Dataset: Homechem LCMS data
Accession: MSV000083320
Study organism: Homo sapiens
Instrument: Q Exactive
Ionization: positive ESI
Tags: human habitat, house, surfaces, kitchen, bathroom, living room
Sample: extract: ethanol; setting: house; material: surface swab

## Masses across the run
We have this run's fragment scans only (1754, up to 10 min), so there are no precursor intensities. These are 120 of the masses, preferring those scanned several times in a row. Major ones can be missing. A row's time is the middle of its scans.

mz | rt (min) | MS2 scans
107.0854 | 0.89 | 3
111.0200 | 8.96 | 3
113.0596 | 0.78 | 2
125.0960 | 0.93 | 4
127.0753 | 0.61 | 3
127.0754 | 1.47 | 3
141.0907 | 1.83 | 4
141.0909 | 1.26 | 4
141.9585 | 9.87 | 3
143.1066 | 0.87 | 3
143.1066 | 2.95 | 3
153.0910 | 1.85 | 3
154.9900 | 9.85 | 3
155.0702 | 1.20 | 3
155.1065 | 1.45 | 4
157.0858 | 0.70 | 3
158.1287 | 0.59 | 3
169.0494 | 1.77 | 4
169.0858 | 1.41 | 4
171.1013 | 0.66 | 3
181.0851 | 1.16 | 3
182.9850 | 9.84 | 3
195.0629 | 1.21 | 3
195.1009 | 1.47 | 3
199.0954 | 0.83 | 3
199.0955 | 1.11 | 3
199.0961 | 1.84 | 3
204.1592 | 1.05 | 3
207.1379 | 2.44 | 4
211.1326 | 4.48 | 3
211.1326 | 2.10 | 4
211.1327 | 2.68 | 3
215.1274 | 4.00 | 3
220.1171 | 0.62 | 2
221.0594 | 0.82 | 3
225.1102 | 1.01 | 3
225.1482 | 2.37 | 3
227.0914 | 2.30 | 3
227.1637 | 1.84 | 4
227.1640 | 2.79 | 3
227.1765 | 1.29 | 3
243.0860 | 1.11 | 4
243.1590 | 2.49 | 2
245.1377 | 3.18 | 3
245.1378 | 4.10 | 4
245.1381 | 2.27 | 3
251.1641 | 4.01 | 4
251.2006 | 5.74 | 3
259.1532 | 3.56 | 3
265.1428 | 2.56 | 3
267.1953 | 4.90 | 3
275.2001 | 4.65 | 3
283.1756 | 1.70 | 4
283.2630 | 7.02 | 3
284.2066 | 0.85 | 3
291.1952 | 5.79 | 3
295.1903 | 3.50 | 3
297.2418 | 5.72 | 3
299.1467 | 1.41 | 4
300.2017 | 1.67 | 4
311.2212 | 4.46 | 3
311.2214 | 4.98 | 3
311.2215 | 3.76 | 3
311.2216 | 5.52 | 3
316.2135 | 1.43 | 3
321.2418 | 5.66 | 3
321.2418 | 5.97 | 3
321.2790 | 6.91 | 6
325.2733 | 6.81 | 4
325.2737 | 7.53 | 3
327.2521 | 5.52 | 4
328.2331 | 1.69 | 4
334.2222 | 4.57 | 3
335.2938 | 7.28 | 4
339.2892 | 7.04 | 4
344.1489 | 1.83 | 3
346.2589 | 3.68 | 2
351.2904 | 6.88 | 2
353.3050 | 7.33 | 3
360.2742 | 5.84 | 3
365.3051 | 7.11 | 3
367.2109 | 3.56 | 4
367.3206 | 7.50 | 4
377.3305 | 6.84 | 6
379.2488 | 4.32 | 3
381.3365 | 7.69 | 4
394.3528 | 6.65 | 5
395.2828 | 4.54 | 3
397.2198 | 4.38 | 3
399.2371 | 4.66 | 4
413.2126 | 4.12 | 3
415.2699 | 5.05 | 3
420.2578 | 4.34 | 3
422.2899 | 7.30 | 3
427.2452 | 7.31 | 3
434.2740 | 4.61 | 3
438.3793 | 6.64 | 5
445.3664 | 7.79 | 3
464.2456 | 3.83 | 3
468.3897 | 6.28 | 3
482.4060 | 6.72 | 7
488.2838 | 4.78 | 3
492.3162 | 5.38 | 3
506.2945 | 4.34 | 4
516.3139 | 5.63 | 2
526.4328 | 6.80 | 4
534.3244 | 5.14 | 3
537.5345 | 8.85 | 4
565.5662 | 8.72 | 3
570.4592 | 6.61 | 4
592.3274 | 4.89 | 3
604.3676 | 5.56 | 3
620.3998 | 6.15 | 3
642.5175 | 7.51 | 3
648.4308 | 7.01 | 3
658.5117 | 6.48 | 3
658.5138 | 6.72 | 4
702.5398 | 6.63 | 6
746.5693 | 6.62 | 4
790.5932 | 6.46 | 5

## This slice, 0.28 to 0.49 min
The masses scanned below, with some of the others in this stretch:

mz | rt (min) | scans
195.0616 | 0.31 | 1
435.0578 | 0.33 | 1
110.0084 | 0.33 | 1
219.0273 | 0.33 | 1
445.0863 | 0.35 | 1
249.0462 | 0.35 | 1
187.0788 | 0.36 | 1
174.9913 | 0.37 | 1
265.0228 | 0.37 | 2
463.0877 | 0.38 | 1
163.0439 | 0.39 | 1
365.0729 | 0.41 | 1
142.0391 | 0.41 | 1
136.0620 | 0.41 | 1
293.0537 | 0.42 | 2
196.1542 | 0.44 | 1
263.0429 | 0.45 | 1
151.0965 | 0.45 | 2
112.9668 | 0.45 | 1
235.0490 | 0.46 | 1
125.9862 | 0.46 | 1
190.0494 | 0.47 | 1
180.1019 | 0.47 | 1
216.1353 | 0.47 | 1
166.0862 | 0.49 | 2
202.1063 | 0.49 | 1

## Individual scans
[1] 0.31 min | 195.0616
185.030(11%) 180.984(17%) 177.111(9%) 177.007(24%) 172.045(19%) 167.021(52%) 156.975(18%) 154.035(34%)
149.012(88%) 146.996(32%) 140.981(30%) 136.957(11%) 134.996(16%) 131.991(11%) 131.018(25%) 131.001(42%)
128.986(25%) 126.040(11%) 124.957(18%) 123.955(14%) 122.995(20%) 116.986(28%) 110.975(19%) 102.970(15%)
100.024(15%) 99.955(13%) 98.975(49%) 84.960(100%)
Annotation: Tentative composition C6H15N2OS2+. The call may need more than this one scan. Some main peaks are unassigned, so the spectrum may be mixed.

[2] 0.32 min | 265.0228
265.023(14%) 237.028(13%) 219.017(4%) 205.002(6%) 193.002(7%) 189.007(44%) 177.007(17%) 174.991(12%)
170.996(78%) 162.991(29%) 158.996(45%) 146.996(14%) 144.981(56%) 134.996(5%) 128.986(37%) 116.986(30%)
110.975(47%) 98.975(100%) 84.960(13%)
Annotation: Likely calcium adduct ion: CaC7H13O8+.

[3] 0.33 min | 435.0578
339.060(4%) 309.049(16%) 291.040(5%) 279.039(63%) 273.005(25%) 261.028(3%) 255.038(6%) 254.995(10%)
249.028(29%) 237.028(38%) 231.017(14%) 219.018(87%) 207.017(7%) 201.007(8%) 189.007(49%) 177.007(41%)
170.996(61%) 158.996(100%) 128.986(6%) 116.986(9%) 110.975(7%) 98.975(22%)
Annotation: Reads as metal adduct ion.

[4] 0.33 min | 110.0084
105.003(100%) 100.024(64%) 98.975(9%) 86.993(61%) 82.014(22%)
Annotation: Likely magnesium adduct ion: MgC3H4NO2+.

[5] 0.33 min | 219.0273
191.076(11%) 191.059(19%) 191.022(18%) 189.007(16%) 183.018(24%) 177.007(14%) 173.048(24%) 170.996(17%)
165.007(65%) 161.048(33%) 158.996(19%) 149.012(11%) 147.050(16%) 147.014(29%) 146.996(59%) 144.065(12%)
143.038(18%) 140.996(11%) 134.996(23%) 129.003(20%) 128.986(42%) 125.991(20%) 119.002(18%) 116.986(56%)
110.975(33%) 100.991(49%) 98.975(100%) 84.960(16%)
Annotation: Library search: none. No confident formula. By mass alone: 144.065 C6H10NO3+.

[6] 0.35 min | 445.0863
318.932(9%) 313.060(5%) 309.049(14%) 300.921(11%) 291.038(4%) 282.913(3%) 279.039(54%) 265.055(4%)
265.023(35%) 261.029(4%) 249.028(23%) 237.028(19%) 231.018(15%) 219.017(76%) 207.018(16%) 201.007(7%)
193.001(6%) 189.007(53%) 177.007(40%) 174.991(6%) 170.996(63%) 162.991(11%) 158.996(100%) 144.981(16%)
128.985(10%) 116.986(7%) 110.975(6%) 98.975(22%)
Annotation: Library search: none. Candidate ion formulas, none certain: C11H27O14P2+, score 0.20. Precursor loses C6H12O6 to 265.023.

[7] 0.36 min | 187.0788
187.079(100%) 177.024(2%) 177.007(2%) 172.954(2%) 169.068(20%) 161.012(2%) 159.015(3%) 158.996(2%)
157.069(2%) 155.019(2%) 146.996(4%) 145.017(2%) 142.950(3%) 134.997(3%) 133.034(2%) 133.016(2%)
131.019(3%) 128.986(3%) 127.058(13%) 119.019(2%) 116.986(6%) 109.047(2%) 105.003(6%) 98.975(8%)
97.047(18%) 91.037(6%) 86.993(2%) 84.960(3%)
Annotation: Tentative composition C9H15O2S+.

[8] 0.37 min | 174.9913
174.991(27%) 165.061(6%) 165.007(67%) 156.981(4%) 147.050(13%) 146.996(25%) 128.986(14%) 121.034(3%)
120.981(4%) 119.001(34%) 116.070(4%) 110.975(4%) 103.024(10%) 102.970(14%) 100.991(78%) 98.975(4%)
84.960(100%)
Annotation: Reads as metal adduct ion.

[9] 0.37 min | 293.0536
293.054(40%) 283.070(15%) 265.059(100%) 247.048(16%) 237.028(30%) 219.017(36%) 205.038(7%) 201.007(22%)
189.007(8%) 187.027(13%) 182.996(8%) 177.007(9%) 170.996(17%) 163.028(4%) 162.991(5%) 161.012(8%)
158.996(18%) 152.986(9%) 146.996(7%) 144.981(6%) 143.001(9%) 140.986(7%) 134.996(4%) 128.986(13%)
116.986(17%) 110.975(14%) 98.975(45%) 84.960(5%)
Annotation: Likely calcium adduct ion: CaC9H17O8+.

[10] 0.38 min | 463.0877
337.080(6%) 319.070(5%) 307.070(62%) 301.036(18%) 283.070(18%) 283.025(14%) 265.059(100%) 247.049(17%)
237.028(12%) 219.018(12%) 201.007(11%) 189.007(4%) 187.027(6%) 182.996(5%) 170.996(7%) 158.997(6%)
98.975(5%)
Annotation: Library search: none. No confident formula. Precursor loses C6H10O5 to 301.036, C6H12O6 to 283.025.

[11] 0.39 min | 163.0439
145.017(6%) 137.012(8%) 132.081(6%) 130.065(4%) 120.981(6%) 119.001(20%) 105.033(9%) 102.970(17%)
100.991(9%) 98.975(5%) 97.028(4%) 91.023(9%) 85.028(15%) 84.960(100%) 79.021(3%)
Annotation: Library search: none. No confident formula. By mass alone: 85.028 C4H5O2+.

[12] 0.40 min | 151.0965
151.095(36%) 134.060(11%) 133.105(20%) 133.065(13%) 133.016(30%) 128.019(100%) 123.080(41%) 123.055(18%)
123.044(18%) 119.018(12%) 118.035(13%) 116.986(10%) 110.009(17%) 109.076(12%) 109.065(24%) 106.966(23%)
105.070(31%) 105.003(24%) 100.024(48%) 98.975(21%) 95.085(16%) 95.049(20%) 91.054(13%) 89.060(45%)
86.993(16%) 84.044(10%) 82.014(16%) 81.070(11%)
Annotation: The ion is C6H15O4+. Some main peaks are unassigned, so the spectrum may be mixed.

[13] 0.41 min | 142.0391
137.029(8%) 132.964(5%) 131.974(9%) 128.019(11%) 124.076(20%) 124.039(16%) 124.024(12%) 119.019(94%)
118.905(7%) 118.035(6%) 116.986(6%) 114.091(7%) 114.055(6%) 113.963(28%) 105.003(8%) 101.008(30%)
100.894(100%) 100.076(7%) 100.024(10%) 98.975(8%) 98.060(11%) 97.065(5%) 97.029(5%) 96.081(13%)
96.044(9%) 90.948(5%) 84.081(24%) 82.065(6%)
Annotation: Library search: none. No confident formula. By mass alone: 96.044 C5H6NO+.

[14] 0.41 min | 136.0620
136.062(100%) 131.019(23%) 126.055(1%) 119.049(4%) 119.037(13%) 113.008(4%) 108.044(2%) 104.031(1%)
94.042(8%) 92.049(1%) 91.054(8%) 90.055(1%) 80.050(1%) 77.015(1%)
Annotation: The ion is C5H6N5+.

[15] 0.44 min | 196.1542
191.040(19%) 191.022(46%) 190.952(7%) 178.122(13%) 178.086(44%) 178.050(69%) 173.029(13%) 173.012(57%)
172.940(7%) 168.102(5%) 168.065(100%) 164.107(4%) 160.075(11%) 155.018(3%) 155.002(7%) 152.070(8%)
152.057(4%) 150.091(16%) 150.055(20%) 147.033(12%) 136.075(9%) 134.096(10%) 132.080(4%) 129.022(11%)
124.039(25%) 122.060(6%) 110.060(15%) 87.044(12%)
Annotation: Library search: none. No confident formula.

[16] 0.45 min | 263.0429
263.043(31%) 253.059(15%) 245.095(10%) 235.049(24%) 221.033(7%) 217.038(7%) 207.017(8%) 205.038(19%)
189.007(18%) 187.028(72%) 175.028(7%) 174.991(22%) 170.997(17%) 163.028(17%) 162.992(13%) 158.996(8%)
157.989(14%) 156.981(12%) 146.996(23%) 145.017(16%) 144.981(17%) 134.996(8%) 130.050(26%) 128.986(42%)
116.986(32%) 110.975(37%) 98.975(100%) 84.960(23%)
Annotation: Likely calcium adduct ion: CaC8H15O7+.

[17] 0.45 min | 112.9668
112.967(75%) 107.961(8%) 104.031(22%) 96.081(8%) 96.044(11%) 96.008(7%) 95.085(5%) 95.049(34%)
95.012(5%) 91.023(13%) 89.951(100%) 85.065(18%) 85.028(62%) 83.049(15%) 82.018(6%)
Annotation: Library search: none. No confident formula.

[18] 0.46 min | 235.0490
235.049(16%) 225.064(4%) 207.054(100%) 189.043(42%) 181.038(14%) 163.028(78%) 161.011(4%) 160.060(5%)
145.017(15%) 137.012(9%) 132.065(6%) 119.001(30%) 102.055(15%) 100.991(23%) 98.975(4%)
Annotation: Reads as metal adduct ion.

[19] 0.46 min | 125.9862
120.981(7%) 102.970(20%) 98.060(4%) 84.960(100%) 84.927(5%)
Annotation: Likely calcium adduct ion: CaC3H4NO2+.

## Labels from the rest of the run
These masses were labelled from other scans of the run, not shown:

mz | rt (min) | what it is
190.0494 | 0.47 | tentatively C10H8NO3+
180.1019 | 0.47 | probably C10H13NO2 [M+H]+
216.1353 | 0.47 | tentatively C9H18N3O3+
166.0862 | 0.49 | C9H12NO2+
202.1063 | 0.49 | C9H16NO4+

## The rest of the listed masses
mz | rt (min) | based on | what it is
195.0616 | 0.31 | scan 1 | tentatively C6H15N2OS2+ (the spectrum may be mixed)
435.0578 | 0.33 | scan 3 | probably a metal adduct ion
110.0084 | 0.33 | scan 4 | probably a magnesium adduct ion
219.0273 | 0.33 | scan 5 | unlabelled
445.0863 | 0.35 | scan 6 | unlabelled
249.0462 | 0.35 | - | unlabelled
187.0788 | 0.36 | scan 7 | tentatively C9H15O2S+
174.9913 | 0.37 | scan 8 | probably a metal adduct ion
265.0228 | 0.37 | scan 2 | probably a calcium adduct ion
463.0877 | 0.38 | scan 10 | unlabelled
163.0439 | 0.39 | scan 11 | unlabelled
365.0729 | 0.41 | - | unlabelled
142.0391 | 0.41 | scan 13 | unlabelled
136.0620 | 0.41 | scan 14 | probably C5H6N5+
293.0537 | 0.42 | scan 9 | probably a calcium adduct ion
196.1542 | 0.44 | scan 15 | unlabelled
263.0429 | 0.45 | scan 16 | probably a calcium adduct ion
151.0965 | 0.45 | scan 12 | probably C6H15O4+ (the spectrum may be mixed)
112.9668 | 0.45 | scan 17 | unlabelled
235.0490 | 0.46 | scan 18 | probably a metal adduct ion
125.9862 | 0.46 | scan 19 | probably a calcium adduct ion